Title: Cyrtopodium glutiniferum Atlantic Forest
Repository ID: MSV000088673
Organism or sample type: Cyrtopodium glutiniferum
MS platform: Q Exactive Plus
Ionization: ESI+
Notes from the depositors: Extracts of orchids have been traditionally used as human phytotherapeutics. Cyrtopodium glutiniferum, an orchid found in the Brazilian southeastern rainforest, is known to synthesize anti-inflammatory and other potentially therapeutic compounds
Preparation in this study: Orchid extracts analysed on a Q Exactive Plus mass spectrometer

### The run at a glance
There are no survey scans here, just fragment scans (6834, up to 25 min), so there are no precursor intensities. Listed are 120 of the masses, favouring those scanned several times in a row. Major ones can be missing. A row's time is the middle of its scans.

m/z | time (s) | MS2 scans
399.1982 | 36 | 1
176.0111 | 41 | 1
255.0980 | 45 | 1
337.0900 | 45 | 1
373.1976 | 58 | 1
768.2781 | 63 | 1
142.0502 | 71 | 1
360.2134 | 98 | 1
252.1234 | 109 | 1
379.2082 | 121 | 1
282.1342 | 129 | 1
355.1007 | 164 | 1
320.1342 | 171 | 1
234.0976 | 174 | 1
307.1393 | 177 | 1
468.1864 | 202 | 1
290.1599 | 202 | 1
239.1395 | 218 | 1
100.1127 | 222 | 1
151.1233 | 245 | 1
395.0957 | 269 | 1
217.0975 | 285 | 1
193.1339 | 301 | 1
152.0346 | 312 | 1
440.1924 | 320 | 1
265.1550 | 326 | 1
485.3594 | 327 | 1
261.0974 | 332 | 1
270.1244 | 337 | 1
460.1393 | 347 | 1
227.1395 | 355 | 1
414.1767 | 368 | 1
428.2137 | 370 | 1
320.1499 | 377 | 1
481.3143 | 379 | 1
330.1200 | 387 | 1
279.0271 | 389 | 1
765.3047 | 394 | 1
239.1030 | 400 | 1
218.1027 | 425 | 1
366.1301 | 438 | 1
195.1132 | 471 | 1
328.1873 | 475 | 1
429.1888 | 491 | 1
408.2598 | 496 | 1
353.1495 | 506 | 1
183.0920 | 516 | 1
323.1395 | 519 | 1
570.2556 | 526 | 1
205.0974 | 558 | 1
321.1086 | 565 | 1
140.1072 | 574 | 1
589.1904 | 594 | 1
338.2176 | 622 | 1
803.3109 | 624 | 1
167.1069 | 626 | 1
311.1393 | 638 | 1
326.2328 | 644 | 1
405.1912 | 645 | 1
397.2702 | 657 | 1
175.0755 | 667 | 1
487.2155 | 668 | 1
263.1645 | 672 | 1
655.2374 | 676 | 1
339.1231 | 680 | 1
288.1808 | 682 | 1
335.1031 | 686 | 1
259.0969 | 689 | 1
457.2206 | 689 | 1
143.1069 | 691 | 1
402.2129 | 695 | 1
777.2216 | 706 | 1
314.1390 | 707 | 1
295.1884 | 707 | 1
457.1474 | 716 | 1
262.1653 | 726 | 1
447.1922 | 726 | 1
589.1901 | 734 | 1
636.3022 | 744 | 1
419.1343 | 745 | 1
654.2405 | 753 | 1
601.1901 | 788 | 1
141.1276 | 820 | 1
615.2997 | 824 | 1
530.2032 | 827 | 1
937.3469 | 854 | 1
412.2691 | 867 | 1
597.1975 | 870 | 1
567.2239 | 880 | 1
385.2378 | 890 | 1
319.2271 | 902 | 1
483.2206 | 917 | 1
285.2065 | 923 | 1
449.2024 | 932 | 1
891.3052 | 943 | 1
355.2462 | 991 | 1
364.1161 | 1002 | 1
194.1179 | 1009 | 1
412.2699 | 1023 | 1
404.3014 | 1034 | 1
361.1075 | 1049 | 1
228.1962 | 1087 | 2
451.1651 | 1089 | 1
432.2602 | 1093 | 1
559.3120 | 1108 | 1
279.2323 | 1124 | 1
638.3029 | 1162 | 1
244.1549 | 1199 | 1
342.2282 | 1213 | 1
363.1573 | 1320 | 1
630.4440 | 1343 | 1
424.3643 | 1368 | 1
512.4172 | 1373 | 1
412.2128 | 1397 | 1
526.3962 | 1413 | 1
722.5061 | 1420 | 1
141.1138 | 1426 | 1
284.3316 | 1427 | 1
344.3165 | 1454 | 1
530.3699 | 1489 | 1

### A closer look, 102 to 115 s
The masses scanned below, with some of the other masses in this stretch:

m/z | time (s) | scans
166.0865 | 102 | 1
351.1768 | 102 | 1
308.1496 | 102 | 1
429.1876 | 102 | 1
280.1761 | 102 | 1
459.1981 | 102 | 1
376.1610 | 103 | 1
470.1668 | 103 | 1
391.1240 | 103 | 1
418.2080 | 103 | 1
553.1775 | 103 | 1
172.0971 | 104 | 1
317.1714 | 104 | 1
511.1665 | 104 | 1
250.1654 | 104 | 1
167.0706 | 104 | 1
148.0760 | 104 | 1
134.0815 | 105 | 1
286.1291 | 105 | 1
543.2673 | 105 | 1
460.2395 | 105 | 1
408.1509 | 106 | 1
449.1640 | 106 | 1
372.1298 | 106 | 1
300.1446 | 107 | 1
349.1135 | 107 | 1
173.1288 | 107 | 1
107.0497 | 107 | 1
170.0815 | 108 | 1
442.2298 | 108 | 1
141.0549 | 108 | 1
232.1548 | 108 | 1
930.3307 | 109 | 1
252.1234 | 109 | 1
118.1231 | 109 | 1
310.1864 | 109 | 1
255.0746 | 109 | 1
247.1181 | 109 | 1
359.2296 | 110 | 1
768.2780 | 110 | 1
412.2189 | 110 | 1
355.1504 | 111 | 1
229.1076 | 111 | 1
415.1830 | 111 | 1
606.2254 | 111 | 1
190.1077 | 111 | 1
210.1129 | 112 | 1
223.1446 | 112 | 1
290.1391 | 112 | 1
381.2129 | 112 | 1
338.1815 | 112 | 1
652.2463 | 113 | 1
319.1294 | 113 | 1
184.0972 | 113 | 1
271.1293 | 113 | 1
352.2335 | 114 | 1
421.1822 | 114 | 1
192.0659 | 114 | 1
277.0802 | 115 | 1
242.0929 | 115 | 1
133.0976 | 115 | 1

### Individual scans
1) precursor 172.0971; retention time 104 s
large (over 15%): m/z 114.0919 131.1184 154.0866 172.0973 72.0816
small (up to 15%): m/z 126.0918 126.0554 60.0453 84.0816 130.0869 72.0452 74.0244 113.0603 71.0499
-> C8H14NO3+; most likely C8H13NO3 as [M+H]+. No structure assigned. Estimated probability 0.82.
Fragment ions:
  60.0453: C2H6NO+
  71.0499: C4H7O+
  72.0452: C3H6NO+
  72.0816: C4H10N+
  74.0244: C2H4NO2+ loss of C6H10O
  84.0816: C5H10N+ loss of C3H4O3
  113.0603: C6H9O2+ loss of C2H5NO
  114.0919: C6H12NO+ loss of C2H2O2
  126.0554: C6H8NO2+ loss of C2H6O
  126.0918: C7H12NO+ loss of CH2O2
  130.0869: C6H12NO2+ loss of C2H2O
  154.0866: C8H12NO2+ loss of H2O
  172.0973: precursor

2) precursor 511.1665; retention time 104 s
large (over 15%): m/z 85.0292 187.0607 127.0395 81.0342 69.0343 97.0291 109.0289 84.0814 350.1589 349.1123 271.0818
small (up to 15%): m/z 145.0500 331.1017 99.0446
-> Mass differences fit C12H20O10 to 187.0607. Small ions: 145.0500 C6H9O4+, 127.0395 C6H7O3+, 109.0289 C6H5O2+, 99.0446 C5H7O2+, 97.0291 C5H5O2+, 85.0292 C4H5O2+, 84.0814 C5H10N+, 81.0342 C5H5O+. Formula: undetermined. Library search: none.

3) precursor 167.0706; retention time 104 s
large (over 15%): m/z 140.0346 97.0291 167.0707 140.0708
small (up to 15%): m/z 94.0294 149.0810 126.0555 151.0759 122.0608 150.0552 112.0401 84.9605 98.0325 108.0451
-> C9H11O3+; most likely C9H10O3 as [M+H]+. No structure assigned. Some main peaks are unassigned, so the spectrum may be mixed.

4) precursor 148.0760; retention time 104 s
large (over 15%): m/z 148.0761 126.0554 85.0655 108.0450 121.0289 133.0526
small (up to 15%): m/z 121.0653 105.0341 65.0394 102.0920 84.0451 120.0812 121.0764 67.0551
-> The ion is C9H10NO+.

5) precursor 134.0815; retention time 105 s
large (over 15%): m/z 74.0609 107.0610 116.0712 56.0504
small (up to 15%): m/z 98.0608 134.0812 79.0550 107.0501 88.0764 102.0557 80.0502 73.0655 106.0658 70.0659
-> C5H12NO3+; most likely C5H11NO3 as [M+H]+. No structure assigned. Estimated probability 0.85.
Fragment ions:
  56.0504: C3H6N+ loss of C2H6O3
  70.0659: C4H8N+ loss of CH2O2 + H2O
  73.0655: C4H9O+ loss of CH3NO2
  74.0609: C3H8NO+ loss of C2H4O2
  80.0502: C5H6N+ loss of 3 H2O
  88.0764: C4H10NO+ loss of CH2O2
  98.0608: C5H8NO+ loss of 2 H2O
  102.0557: C4H8NO2+ loss of CH4O
  116.0712: C5H10NO2+ loss of H2O
  134.0812: precursor

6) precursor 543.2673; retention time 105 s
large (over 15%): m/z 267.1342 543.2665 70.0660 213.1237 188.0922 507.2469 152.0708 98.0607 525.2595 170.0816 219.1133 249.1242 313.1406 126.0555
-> Mass differences fit H2O to 525.2595, 2 H2O to 507.2469. Small ions: 170.0816 C8H12NO3+, 126.0555 C6H8NO2+, 98.0607 C5H8NO+, 70.0660 C4H8N+. Formula: undetermined. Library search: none.

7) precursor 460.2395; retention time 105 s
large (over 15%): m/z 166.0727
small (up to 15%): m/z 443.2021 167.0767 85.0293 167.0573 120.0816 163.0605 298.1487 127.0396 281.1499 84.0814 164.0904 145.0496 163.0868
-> Best ion formula, uncertain: C18H38NO12+. Another ion of the same compound would help confirm this. Estimated probability 0.89.
Fragment ions:
  85.0293: C4H5O2+
  120.0816: C8H10N+
  127.0396: C6H7O3+
  163.0605: C6H11O5+
  166.0727: C5H12NO5+

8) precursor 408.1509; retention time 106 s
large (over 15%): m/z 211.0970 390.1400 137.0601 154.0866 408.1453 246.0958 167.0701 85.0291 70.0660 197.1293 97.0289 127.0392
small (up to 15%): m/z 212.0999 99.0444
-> Best ion formula, uncertain: C16H26NO11+. Another ion of the same compound would help confirm this. Estimated probability 0.85.
Fragment ions:
  85.0291: C4H5O2+
  97.0289: C5H5O2+
  99.0444: C5H7O2+
  127.0392: C6H7O3+
  137.0601: C8H9O2+
  154.0866: C8H12NO2+
  167.0701: C9H11O3+
  211.0970: C11H15O4+

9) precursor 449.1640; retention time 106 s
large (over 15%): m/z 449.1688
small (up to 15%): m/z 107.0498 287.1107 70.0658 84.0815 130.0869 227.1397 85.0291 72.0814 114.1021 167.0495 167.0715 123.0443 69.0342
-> Mass differences fit C6H10O5 to 287.1107. Small ions: 167.0715 C9H11O3+, 130.0869 C6H12NO2+, 123.0443 C7H7O2+, 107.0498 C7H7O+, 85.0291 C4H5O2+, 84.0815 C5H10N+, 72.0814 C4H10N+, 70.0658 C4H8N+, 69.0342 C4H5O+. Formula: undetermined. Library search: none.

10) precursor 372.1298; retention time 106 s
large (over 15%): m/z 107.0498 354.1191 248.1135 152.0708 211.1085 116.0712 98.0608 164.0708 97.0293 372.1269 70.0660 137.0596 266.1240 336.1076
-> C16H22NO9+; most likely C16H21NO9 as [M+H]+. No structure assigned. Estimated probability 0.84.
Fragment ions:
  70.0660: C4H8N+
  97.0293: C5H5O2+
  98.0608: C5H8NO+
  107.0498: C7H7O+
  116.0712: C5H10NO2+
  137.0596: C8H9O2+
  152.0708: C8H10NO2+
  164.0708: C9H10NO2+
  248.1135: C10H18NO6+
  354.1191: C16H20NO8+ loss of H2O
  372.1269: precursor

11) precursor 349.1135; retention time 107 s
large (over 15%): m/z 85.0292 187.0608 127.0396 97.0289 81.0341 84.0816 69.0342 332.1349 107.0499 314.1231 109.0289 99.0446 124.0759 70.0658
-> Mass differences fit C6H10O5 to 187.0608. Small ions: 127.0396 C6H7O3+, 124.0759 C7H10NO+, 109.0289 C6H5O2+, 107.0499 C7H7O+, 99.0446 C5H7O2+, 97.0289 C5H5O2+, 85.0292 C4H5O2+, 84.0816 C5H10N+, 81.0341 C5H5O+, 70.0658 C4H8N+, 69.0342 C4H5O+. Formula: undetermined. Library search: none.

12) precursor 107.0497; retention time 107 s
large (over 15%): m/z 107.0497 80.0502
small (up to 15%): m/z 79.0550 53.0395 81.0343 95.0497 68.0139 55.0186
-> The ion is C7H7O+.

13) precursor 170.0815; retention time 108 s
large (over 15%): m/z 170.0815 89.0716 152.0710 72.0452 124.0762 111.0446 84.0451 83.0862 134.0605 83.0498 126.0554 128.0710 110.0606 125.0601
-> The ion is C8H12NO3+. Estimated probability 0.98.
Fragment ions:
  72.0452: C3H6NO+ loss of C5H6O2
  83.0498: C5H7O+ loss of C3H5NO2
  83.0862: C6H11+ loss of C2HNO3
  84.0451: C4H6NO+ loss of C4H6O2
  110.0606: C6H8NO+ loss of C2H4O2
  111.0446: C6H7O2+ loss of C2H5NO
  124.0762: C7H10NO+ loss of CH2O2
  125.0601: C7H9O2+ loss of CH3NO
  126.0554: C6H8NO2+ loss of C2H4O
  128.0710: C6H10NO2+ loss of C2H2O
  134.0605: C8H8NO+ loss of 2 H2O
  152.0710: C8H10NO2+ loss of H2O
  170.0815: precursor

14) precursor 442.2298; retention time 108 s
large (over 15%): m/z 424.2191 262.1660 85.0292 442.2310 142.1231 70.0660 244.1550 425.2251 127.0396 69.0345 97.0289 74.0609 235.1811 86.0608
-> C18H36NO11+; most likely C18H35NO11 as [M+H]+. No structure assigned. Estimated probability 0.87.
Fragment ions:
  69.0345: C4H5O+
  70.0660: C4H8N+
  74.0609: C3H8NO+
  85.0292: C4H5O2+
  86.0608: C4H8NO+
  97.0289: C5H5O2+
  127.0396: C6H7O3+
  142.1231: C8H16NO+
  244.1550: C12H22NO4+
  262.1660: C12H24NO5+
  424.2191: C18H34NO10+ loss of H2O
  442.2310: precursor

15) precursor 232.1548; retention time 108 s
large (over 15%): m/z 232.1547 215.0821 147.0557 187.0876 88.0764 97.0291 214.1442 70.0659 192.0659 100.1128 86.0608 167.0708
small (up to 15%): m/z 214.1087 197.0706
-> Best ion formula, uncertain: C11H22NO4+.

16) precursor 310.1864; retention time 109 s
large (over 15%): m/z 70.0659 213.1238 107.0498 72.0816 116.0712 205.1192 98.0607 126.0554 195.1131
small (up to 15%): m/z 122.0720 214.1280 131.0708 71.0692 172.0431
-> Small ions: 131.0708 C6H11O3+, 122.0720 C6H8N3+, 116.0712 C5H10NO2+, 107.0498 C7H7O+, 98.0607 C5H8NO+, 72.0816 C4H10N+, 70.0659 C4H8N+. Formula: undetermined. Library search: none.

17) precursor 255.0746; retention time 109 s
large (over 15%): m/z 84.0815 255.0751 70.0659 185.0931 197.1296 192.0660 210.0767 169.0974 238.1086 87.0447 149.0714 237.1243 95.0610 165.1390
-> Best ion formula, uncertain: C12H12N2NaO3+. Another ion of the same compound would help confirm this. Estimated probability 0.80.
Fragment ions:
  70.0659: C4H8N+
  87.0447: C4H7O2+
  95.0610: C5H7N2+
  149.0714: C8H9N2O+
  192.0660: C10H10NO3+ loss of C2H2NNa
  210.0767: C11H11N2NaO+•
  255.0751: precursor

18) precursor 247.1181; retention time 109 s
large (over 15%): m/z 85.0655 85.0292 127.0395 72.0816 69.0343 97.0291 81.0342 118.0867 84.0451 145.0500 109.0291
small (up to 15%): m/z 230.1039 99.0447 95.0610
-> Best ion formula, uncertain: C11H19O6+. Estimated probability 0.79.
Fragment ions:
  69.0343: C4H5O+
  81.0342: C5H5O+
  85.0292: C4H5O2+
  85.0655: C5H9O+
  97.0291: C5H5O2+
  99.0447: C5H7O2+
  109.0291: C6H5O2+
  127.0395: C6H7O3+
  145.0500: C6H9O4+

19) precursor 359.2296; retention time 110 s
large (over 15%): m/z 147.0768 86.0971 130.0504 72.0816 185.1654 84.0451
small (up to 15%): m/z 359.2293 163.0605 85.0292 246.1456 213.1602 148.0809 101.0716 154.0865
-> C16H31N4O5+; most likely C16H30N4O5 as [M+H]+. No structure assigned. Estimated probability 0.97. Class: Polypeptides.
Fragment ions:
  72.0816: C4H10N+
  84.0451: C4H6NO+
  85.0292: C4H5O2+
  86.0971: C5H12N+
  101.0716: C4H9N2O+
  130.0504: C5H8NO3+
  147.0768: C5H11N2O3+
  154.0865: C8H12NO2+
  163.0605: C6H11O5+
  185.1654: C10H21N2O+
  213.1602: C11H21N2O2+
  246.1456: C10H20N3O4+
  359.2293: precursor
Structure candidates for C16H30N4O5 [M+H]+, most likely first:
  Val-Leu-Gln, CC(C)CC(NC(=O)C(N)C(C)C)C(=O)NC(CCC(N)=O)C(=O)O: 0.21
  Val-Ile-Gln, CCC(C)C(NC(=O)C(N)C(C)C)C(=O)NC(CCC(N)=O)C(=O)O: 0.12
  none of these: 0.67

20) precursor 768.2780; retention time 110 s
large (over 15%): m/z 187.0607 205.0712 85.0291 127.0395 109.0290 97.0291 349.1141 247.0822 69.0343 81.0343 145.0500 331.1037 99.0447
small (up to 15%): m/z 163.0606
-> [M+NH4]+ of C28H46O23; a weak lead is CC(=O)OCC1OC(O)C(O)C(OC2OC(CO)C(O)C(OC3OC(CO)C(O)C(OC(C)=O)C3OC3OC(CO)C(O)C(O)C3O)C2O)C1O or something close to it. Estimated probability 0.51.
Fragment ions:
  69.0343: C4H5O+
  81.0343: C5H5O+
  85.0291: C4H5O2+
  97.0291: C5H5O2+
  99.0447: C5H7O2+
  109.0290: C6H5O2+
  127.0395: C6H7O3+
  145.0500: C6H9O4+
  163.0606: C6H11O5+
  187.0607: C8H11O5+
  205.0712: C8H13O6+
  247.0822: C10H15O7+
  331.1037: C14H19O9+
  349.1141: C14H21O10+

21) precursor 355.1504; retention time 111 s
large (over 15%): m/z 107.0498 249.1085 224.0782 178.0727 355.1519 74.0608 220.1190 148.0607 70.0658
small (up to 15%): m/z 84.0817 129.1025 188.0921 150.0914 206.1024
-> C16H23N2O7+; most likely C16H22N2O7 as [M+H]+. No structure assigned. Estimated probability 0.77.
Fragment ions:
  70.0658: C4H8N+
  74.0608: C3H8NO+
  84.0817: C5H10N+
  107.0498: C7H7O+
  129.1025: C6H13N2O+
  148.0607: C5H10NO4+
  150.0914: C9H12NO+
  178.0727: C6H12NO5+
  188.0921: C8H14NO4+
  206.1024: C8H16NO5+
  220.1190: C9H18NO5+
  224.0782: C7H14NO7+
  249.1085: C9H17N2O6+
  355.1519: precursor

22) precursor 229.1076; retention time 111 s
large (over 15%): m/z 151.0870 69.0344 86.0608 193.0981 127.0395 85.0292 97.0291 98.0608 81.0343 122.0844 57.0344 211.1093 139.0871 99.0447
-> Best ion formula, uncertain: C11H17O5+. Another ion of the same compound would help confirm this.

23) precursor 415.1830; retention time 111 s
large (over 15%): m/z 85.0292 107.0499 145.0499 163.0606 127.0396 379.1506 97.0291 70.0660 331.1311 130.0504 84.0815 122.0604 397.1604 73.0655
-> Small ions: 130.0504 C5H8NO3+, 127.0396 C6H7O3+, 122.0604 C7H8NO+, 107.0499 C7H7O+, 97.0291 C5H5O2+, 85.0292 C4H5O2+, 84.0815 C5H10N+, 73.0655 C4H9O+. Tentative formulas, best first: C17H27N4O8+, score 0.27. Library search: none.

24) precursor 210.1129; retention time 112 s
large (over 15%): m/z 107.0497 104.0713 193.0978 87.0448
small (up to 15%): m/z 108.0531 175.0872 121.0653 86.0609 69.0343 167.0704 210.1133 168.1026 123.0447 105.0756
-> C11H16NO3+; most likely C11H15NO3 as [M+H]+. No structure assigned. Estimated probability 0.88.
Fragment ions:
  86.0609: C4H8NO+
  87.0448: C4H7O2+
  104.0713: C4H10NO2+
  107.0497: C7H7O+
  121.0653: C8H9O+ loss of C3H7NO2
  210.1133: precursor

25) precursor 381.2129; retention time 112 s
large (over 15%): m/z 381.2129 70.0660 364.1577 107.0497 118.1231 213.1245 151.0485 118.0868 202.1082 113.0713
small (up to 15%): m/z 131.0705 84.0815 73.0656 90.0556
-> Elutes with scan 19, and together they fit one molecule, C16H30N4O5, as [M+H]+ there and [M+Na]+ here. Without that clue: Small ions: 131.0705 C6H11O3+, 118.1231 C6H16NO+, 118.0868 C5H12NO2+, 113.0713 C5H9N2O+, 107.0497 C7H7O+, 90.0556 C3H8NO2+, 84.0815 C5H10N+, 73.0656 C4H9O+. Formula: undetermined. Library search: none.

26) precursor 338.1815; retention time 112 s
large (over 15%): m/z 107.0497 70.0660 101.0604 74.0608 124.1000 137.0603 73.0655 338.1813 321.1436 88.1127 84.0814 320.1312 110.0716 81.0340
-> Best ion formula, uncertain: C14H28NO8+. Estimated probability 0.57.
Fragment ions:
  70.0660: C4H8N+
  73.0655: C4H9O+
  74.0608: C3H8NO+
  81.0340: C5H5O+
  84.0814: C5H10N+
  88.1127: C5H14N+
  101.0604: C5H9O2+
  107.0497: C7H7O+
  137.0603: C8H9O2+
  338.1813: precursor

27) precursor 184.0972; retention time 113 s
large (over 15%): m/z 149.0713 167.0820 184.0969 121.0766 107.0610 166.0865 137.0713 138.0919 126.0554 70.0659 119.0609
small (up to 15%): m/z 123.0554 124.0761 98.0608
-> The ion is C9H14NO3+. Another ion of the same compound would help confirm this. Some main peaks are unassigned, so the spectrum may be mixed.

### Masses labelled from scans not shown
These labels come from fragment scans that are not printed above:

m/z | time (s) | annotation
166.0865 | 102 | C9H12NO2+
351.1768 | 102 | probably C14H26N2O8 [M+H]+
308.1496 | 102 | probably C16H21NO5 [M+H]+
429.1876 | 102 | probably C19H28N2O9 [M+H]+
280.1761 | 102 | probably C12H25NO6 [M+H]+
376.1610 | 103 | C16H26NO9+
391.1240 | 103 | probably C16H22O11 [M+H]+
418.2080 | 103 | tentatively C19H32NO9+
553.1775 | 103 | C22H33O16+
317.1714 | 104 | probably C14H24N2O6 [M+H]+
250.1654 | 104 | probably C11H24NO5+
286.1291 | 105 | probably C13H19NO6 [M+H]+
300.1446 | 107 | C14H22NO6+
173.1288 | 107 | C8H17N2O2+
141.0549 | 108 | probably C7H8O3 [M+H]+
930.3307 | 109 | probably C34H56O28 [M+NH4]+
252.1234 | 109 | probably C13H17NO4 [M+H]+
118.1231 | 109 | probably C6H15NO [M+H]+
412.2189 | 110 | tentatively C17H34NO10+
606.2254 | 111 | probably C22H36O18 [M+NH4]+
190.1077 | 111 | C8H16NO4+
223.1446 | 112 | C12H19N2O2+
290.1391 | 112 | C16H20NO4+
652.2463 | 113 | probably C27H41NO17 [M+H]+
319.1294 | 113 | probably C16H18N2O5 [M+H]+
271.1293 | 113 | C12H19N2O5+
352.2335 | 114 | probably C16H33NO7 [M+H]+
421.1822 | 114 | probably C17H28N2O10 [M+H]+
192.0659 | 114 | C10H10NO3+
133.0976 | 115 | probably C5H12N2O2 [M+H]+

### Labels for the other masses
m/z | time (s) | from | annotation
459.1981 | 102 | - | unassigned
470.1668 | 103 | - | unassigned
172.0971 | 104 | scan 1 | probably C8H13NO3 [M+H]+
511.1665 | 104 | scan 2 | unassigned
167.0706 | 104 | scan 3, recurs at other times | probably C9H10O3 [M+H]+ (the spectrum may be mixed) (perhaps background, or a peak's tail)
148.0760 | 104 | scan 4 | probably C9H10NO+
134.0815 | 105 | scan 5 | probably C5H11NO3 [M+H]+
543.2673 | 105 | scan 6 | unassigned
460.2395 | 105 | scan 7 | tentatively C18H38NO12+
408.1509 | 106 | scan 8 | tentatively C16H26NO11+
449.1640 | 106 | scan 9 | unassigned
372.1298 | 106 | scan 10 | probably C16H21NO9 [M+H]+
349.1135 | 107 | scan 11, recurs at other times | unassigned (perhaps background, or a peak's tail)
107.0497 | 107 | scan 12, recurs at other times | probably C7H7O+ (perhaps background, or a peak's tail)
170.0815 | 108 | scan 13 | C8H12NO3+
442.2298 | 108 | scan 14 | probably C18H35NO11 [M+H]+
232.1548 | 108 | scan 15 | tentatively C11H22NO4+
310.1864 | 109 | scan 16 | unassigned
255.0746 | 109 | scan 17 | tentatively C12H12N2NaO3+
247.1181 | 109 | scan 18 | tentatively C11H19O6+
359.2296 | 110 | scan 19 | probably C16H30N4O5 [M+H]+
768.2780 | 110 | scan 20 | tentatively CC(=O)OCC1OC(O)C(O)C(OC2OC(CO)C(O)C(OC3OC(CO)C(O)C(OC(C)=O)C3OC3OC(CO)C(O)C(O)C3O)C2O)C1O or an isomer, C28H46O23 [M+NH4]+
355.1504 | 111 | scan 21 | probably C16H22N2O7 [M+H]+
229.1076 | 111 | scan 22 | tentatively C11H17O5+
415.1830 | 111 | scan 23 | unassigned
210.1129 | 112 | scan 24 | probably C11H15NO3 [M+H]+
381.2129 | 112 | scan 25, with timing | probably [M+Na]+ of the molecule that gives 359.2296 (C16H30N4O5)
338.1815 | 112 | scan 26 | tentatively C14H28NO8+
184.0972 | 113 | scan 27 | probably C9H14NO3+ (the spectrum may be mixed)
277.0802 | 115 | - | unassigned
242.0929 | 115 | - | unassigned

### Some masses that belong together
- At 110 s, 2 masses probably come from one molecule, C16H30N4O5: 359.2296 [M+H]+ and 381.2129 [M+Na]+.